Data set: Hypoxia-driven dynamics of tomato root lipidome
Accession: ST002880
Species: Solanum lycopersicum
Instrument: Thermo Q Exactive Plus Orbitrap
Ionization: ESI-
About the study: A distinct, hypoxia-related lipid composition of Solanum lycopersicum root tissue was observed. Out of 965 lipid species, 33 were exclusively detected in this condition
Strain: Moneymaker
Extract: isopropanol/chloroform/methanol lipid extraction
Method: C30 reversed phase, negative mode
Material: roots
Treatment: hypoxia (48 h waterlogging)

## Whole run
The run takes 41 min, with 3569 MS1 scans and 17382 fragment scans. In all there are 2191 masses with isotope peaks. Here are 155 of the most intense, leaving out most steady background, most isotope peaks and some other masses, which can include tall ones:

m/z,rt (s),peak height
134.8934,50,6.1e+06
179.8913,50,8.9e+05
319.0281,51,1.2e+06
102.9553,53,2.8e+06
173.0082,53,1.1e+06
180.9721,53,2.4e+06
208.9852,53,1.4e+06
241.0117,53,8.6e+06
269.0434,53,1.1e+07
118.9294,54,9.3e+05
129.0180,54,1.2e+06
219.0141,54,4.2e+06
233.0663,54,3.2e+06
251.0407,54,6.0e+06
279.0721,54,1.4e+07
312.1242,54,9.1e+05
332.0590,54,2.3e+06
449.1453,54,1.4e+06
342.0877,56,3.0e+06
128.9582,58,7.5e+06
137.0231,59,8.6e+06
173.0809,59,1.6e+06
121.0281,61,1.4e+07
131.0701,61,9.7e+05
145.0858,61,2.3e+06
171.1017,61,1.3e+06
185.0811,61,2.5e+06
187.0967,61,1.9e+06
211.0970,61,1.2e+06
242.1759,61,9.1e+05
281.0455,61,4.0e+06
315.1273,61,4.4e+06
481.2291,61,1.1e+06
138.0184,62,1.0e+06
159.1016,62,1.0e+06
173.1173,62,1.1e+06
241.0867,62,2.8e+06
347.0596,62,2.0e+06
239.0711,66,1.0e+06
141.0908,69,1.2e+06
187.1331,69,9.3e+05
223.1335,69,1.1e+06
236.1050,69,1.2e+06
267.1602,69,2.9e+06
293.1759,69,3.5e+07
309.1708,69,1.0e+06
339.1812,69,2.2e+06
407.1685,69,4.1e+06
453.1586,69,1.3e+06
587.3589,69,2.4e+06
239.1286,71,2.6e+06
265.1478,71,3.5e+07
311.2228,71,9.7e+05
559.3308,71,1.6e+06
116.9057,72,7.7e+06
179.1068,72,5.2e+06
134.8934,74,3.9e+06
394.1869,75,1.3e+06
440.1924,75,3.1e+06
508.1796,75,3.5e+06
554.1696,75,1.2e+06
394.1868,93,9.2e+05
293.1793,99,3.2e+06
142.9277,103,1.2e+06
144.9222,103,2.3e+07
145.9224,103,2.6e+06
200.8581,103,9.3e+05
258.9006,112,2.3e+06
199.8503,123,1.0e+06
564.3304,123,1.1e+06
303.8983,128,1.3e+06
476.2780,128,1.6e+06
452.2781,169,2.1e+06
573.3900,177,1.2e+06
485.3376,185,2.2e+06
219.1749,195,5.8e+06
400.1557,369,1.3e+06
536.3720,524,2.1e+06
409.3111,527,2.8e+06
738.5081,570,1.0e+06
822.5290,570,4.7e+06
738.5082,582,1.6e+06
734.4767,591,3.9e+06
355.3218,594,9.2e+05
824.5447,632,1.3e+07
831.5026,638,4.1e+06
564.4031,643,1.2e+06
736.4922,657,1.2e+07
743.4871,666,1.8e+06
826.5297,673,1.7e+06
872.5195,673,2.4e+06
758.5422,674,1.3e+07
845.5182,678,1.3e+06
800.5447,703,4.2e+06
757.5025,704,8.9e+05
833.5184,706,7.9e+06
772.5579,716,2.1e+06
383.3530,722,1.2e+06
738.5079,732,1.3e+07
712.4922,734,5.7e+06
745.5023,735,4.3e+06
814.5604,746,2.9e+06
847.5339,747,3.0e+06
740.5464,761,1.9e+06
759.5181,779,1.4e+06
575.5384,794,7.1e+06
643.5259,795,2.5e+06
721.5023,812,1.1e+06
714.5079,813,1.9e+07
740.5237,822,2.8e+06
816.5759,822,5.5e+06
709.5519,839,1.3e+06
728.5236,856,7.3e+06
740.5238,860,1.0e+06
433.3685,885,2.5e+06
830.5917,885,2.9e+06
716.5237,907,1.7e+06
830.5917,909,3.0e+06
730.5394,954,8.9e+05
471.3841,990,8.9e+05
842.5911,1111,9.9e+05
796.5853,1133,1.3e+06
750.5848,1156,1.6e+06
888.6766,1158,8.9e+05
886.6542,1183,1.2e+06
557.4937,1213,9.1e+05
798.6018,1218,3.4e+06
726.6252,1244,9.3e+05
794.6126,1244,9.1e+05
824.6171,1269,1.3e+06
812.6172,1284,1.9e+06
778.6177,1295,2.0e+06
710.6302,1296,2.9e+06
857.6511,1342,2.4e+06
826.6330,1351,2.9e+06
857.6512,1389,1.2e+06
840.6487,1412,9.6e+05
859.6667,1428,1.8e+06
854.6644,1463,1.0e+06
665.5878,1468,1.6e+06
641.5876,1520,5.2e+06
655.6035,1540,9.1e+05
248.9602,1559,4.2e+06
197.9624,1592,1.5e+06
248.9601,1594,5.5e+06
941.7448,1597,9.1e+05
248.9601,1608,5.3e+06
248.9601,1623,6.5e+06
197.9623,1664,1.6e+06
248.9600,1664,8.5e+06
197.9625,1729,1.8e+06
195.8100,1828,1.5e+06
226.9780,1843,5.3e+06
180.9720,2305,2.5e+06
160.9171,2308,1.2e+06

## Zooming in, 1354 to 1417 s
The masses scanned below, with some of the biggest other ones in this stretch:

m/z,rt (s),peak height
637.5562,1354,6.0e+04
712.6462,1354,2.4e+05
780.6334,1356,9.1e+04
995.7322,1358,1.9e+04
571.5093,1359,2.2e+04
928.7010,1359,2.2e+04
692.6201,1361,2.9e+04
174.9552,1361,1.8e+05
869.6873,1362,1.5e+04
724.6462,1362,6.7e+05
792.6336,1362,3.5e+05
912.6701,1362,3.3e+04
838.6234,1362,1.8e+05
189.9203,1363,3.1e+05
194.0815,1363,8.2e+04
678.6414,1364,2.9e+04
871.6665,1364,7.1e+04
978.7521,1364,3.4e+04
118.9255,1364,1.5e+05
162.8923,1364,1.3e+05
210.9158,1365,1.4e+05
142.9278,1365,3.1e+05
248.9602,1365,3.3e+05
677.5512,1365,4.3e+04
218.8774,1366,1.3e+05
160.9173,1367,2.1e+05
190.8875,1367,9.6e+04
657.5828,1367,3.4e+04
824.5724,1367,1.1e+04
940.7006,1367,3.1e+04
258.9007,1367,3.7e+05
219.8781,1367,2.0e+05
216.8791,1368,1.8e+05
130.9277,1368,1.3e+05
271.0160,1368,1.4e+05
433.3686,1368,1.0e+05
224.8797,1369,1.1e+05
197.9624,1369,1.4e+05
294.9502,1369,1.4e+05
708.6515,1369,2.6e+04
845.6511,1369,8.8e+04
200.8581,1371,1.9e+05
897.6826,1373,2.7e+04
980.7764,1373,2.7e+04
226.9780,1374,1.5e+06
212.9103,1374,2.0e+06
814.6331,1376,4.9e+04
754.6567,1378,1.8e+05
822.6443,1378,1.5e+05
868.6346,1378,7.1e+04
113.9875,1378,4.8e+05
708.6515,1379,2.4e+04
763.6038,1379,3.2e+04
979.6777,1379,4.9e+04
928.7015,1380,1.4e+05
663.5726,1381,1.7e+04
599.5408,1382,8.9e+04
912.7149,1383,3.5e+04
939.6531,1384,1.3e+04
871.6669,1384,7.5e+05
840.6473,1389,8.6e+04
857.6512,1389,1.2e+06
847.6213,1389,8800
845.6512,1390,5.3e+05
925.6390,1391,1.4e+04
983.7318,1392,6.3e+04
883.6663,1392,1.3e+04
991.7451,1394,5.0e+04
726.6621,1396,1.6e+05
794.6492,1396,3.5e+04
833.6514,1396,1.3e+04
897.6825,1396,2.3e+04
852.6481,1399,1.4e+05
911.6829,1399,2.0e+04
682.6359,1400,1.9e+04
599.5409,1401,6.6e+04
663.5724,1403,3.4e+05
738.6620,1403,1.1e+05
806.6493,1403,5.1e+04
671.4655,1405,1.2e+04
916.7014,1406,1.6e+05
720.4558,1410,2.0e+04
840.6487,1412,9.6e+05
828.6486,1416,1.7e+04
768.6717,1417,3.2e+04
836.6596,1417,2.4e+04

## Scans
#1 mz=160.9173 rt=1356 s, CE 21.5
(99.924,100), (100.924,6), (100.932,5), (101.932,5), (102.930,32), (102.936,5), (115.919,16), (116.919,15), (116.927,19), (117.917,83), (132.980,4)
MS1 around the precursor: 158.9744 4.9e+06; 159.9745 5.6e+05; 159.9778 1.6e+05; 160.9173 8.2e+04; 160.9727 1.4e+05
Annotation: Reads as inorganic or metal-containing ion. Confidence 0.80. The spectrum may be mixed.

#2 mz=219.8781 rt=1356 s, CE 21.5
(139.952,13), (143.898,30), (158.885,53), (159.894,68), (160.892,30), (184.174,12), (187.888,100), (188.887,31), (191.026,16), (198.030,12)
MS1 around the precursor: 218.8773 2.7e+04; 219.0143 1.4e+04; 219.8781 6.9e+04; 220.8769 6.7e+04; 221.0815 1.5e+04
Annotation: Reads as inorganic or metal-containing ion. Confidence 0.80.

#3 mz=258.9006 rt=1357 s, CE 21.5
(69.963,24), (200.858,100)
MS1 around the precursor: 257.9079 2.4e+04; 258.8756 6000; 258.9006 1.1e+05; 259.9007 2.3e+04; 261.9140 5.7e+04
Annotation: Reads as inorganic or metal-containing ion. A better scan would help confirm this. Confidence 0.78.

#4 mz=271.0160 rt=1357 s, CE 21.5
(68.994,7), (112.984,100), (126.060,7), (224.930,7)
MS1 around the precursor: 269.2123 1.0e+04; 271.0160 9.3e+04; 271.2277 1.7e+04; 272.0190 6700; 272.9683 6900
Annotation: Reads as inorganic or metal-containing ion. Confidence 0.65.

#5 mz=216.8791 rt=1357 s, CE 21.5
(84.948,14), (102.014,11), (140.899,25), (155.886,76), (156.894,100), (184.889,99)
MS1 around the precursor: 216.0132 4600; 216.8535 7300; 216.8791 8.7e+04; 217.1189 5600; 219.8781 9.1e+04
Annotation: Reads as inorganic or metal-containing ion. Confidence 0.80.

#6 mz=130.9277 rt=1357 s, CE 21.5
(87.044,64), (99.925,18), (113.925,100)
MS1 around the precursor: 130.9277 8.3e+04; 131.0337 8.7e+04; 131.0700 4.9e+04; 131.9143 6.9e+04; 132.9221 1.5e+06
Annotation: Reads as inorganic or metal-containing ion. Confidence 0.80. The spectrum may be mixed.

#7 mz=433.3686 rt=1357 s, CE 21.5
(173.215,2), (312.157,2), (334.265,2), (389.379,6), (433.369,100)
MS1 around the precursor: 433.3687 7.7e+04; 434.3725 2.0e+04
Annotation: Losses from the precursor: CO2 to 389.379. The ion is C28H49O3-.

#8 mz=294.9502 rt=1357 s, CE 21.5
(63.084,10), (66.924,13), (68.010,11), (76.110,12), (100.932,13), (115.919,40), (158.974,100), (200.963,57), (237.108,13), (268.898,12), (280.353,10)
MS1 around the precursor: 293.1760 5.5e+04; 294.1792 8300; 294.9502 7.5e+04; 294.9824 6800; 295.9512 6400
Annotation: Reads as inorganic or metal-containing ion. Confidence 0.80.

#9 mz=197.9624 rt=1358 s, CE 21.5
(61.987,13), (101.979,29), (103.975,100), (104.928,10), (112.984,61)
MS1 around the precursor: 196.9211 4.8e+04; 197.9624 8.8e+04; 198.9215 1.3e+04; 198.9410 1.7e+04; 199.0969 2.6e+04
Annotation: Reads as inorganic or metal-containing ion. Confidence 0.80.

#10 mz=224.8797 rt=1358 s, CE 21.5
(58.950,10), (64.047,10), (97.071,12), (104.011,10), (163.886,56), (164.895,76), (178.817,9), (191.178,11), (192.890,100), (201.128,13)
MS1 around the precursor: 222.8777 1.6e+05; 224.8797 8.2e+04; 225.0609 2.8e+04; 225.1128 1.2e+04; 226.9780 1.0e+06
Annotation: Reads as inorganic or metal-containing ion. Confidence 0.80.

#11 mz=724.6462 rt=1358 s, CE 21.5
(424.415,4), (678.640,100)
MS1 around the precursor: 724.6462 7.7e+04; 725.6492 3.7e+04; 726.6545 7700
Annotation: Assigned product ions: 678.640 C43H84NO4-, 424.415 C27H54NO2-. The ion is C44H86NO6-. Confidence 1.00. Class: Sphingolipids.

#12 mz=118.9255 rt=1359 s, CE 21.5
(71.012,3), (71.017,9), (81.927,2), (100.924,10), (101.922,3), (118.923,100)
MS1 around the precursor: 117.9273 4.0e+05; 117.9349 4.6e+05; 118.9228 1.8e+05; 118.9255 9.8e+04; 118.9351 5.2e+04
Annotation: Reads as inorganic or metal-containing ion. A better scan would help confirm this. Confidence 0.78. The spectrum may be mixed.

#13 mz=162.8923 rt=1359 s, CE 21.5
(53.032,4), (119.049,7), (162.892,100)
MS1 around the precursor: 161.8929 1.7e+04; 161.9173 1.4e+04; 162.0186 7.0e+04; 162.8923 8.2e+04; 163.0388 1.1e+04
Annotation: Reads as inorganic or metal-containing ion. A better scan would help confirm this. Confidence 0.78.

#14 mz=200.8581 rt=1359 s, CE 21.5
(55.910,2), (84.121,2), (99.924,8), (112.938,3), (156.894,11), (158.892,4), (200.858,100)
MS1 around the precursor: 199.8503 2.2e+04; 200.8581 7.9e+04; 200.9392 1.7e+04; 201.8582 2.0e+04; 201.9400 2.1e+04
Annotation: Reads as inorganic or metal-containing ion. Confidence 0.80.

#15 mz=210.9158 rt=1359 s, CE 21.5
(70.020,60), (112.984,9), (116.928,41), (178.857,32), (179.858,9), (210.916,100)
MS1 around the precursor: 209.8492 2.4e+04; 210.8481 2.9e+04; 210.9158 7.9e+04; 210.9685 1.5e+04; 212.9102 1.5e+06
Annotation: Reads as inorganic or metal-containing ion. Confidence 0.80.

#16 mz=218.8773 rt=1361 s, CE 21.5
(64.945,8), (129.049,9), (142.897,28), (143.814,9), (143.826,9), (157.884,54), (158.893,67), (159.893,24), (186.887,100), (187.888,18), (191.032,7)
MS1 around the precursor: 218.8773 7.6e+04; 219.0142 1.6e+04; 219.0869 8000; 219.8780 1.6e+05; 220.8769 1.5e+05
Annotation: Reads as inorganic or metal-containing ion. Confidence 0.80.

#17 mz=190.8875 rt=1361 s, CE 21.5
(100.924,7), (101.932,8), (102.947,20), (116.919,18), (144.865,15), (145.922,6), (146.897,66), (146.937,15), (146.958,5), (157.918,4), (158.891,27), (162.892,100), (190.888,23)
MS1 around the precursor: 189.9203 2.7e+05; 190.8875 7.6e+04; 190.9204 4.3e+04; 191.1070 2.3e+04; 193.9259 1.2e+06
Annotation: Reads as inorganic or metal-containing ion. Confidence 0.80. The spectrum may be mixed.

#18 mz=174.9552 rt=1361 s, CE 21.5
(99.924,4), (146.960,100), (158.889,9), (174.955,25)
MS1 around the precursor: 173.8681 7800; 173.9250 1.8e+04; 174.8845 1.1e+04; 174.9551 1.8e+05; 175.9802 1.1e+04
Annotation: Reads as inorganic or metal-containing ion. A better scan would help confirm this. Confidence 0.78.

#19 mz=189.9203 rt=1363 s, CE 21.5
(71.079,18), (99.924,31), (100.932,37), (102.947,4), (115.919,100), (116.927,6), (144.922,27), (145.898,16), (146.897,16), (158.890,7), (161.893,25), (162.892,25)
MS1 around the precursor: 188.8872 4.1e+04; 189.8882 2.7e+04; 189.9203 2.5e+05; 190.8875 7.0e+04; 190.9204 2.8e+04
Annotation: Reads as inorganic or metal-containing ion. Confidence 0.80.

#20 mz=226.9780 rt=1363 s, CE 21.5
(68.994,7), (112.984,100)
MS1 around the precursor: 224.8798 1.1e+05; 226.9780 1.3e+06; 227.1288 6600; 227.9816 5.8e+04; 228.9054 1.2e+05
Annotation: Reads as inorganic or metal-containing ion. A better scan would help confirm this. Confidence 0.78.

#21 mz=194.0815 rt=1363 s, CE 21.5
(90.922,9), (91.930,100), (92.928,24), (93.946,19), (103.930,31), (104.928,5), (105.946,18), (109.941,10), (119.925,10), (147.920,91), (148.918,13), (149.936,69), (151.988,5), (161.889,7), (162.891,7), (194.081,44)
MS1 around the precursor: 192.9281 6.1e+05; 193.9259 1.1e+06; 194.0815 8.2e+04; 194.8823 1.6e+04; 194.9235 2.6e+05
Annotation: Reads as inorganic or metal-containing ion. Confidence 0.80. The spectrum may be mixed.

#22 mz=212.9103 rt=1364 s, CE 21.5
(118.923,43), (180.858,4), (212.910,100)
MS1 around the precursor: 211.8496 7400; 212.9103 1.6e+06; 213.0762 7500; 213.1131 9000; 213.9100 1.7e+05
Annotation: Reads as inorganic or metal-containing ion. Confidence 0.80.

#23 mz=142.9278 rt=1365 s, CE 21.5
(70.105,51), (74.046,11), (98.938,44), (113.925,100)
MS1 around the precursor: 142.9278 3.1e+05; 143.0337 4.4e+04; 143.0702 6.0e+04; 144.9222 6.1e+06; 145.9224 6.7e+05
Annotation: Reads as inorganic or metal-containing ion. A better scan would help confirm this. Confidence 0.78.

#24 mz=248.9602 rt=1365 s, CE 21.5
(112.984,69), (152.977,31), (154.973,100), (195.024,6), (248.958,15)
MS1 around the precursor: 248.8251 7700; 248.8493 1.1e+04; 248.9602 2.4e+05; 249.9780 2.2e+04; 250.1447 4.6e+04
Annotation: Reads as inorganic or metal-containing ion. Confidence 0.80.

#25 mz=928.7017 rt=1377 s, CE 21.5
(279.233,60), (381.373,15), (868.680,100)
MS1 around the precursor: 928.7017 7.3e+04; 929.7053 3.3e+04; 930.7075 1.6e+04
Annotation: Lipid: PC 18:2_25:0 (C51H98NO8P, [M+HCOO]-). Chain lengths come from the fragments; sn-positions and double-bond positions are open.

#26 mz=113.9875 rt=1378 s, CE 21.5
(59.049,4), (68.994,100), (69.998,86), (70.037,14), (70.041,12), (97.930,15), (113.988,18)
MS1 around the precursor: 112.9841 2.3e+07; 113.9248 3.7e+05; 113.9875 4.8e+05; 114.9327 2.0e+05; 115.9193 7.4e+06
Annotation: Losses from the precursor: CO2 to 69.998. No formula scored well. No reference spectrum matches.

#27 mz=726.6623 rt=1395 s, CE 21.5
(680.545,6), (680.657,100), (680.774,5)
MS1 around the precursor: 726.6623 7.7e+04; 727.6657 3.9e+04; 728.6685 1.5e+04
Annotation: The ion is C44H88NO6-. Confidence 0.96.

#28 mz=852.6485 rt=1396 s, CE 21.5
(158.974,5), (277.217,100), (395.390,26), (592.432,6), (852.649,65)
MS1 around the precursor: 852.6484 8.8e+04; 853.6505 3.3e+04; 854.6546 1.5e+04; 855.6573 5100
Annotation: Ion C49H91NO8P-, likely [M-H]- of C49H92NO8P; structure open. Confidence 0.99. Class: Glycerophospholipids.

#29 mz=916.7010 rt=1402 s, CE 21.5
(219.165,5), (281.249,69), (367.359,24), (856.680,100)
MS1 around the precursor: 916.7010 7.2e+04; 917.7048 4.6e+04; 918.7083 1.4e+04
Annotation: Lipid: PC 18:1_24:0 (C50H98NO8P, [M+HCOO]-).

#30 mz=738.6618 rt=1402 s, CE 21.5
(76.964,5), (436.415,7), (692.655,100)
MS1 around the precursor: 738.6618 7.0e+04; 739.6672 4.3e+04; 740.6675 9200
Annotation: Assigned ions: 692.655 C44H86NO4-, 436.415 C28H54NO2-. The ion is C45H88NO6-. Confidence 1.00. Class: Sphingolipids.

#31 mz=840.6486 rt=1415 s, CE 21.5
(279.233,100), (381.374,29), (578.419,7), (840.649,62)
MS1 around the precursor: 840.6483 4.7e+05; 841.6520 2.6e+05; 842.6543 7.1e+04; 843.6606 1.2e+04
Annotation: Peaks explained: 381.374 C25H49O2-, 279.233 C18H31O2-. phosphatidylethanolamine; PE 18:2_25:0; C48H92NO8P; [M-H]-.

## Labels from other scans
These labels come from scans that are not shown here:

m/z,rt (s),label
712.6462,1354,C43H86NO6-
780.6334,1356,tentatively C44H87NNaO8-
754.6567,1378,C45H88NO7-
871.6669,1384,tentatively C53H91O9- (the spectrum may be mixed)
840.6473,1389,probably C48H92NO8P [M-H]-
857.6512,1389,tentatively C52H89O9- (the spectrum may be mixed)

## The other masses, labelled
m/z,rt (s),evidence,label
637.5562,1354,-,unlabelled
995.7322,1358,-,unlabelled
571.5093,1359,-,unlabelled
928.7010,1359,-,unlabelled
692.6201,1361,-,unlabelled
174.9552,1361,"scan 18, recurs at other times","probably an inorganic or metal-containing ion (perhaps background, or a peak's tail)"
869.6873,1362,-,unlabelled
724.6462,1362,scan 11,"C44H86NO6-, which with 678.6414 and 792.6336 fits [M+HCOO]- of C43H85NO4"
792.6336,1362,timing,probably [M+HCOO+HCOONa]- of the molecule that gives 724.6462 (C43H85NO4)
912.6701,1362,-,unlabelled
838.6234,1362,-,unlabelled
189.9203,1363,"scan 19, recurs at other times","probably an inorganic or metal-containing ion (perhaps background, or a peak's tail)"
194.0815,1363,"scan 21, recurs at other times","probably an inorganic or metal-containing ion (perhaps background, or a peak's tail)"
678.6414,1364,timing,probably [M-H]- of the molecule that gives 724.6462 (C43H85NO4)
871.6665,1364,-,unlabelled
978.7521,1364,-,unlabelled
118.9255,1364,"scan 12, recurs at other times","probably an inorganic or metal-containing ion (perhaps background, or a peak's tail)"
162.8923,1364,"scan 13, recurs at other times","probably an inorganic or metal-containing ion (perhaps background, or a peak's tail)"
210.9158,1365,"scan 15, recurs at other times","probably an inorganic or metal-containing ion (perhaps background, or a peak's tail)"
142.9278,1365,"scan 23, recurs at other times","probably an inorganic or metal-containing ion (perhaps background, or a peak's tail)"
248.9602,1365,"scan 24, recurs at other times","probably an inorganic or metal-containing ion (perhaps background, or a peak's tail)"
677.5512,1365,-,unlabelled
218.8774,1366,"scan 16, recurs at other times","probably an inorganic or metal-containing ion (perhaps background, or a peak's tail)"
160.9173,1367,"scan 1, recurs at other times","probably an inorganic or metal-containing ion (perhaps background, or a peak's tail)"
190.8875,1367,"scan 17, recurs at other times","probably an inorganic or metal-containing ion (perhaps background, or a peak's tail)"
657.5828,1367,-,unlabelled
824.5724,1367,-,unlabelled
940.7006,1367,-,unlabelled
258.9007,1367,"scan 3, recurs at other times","probably an inorganic or metal-containing ion (perhaps background, or a peak's tail)"
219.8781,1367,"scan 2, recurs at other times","probably an inorganic or metal-containing ion (perhaps background, or a peak's tail)"
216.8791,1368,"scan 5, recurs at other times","probably an inorganic or metal-containing ion (perhaps background, or a peak's tail)"
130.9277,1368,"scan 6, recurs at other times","probably an inorganic or metal-containing ion (perhaps background, or a peak's tail)"
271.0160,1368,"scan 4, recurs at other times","probably an inorganic or metal-containing ion (perhaps background, or a peak's tail)"
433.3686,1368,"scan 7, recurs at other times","probably C28H49O3- (perhaps background, or a peak's tail)"
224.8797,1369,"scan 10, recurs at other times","probably an inorganic or metal-containing ion (perhaps background, or a peak's tail)"
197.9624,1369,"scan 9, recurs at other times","probably an inorganic or metal-containing ion (perhaps background, or a peak's tail)"
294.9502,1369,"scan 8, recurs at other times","probably an inorganic or metal-containing ion (perhaps background, or a peak's tail)"
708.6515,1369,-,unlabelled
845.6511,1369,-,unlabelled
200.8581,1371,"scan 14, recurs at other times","probably an inorganic or metal-containing ion (perhaps background, or a peak's tail)"
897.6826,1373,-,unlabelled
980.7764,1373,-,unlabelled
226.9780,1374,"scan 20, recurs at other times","probably an inorganic or metal-containing ion (perhaps background, or a peak's tail)"
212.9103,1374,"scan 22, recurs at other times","probably an inorganic or metal-containing ion (perhaps background, or a peak's tail)"
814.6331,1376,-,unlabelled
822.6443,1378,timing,probably [M+HCOO+HCOONa]- of the molecule that gives 754.6567 (C44H87NO5)
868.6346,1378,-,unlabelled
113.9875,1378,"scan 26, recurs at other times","unlabelled (perhaps background, or a peak's tail)"
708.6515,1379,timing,probably [M-H]- of the molecule that gives 754.6567 (C44H87NO5)
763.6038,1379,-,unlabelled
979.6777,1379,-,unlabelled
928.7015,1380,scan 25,"PC 18:2_25:0, C51H98NO8P [M+HCOO]-"
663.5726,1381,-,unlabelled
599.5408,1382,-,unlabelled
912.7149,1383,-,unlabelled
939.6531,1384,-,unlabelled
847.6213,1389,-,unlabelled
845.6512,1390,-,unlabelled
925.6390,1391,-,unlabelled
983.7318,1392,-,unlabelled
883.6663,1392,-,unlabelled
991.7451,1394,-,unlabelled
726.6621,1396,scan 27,C44H88NO6-
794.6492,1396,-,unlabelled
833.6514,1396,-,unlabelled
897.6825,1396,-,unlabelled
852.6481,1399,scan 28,probably C49H92NO8P [M-H]-
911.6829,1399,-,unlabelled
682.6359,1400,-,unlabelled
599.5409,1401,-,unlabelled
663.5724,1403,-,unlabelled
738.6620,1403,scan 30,C45H88NO6-
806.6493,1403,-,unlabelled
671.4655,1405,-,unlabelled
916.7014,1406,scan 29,"PC 18:1_24:0, C50H98NO8P [M+HCOO]-"
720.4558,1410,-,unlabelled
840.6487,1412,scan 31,"PE 18:2_25:0, C48H92NO8P [M-H]-"
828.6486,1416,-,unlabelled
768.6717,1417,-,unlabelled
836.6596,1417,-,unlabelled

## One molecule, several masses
- At 1362 s, 3 masses probably come from one molecule, C43H85NO4: 724.6462 [M+HCOO]-, 678.6414 [M-H]- and 792.6336 [M+HCOO+HCOONa]-.
- At 1378 s, 3 masses probably come from one molecule, C44H87NO5: 754.6567 [M+HCOO]-, 708.6515 [M-H]- and 822.6443 [M+HCOO+HCOONa]-.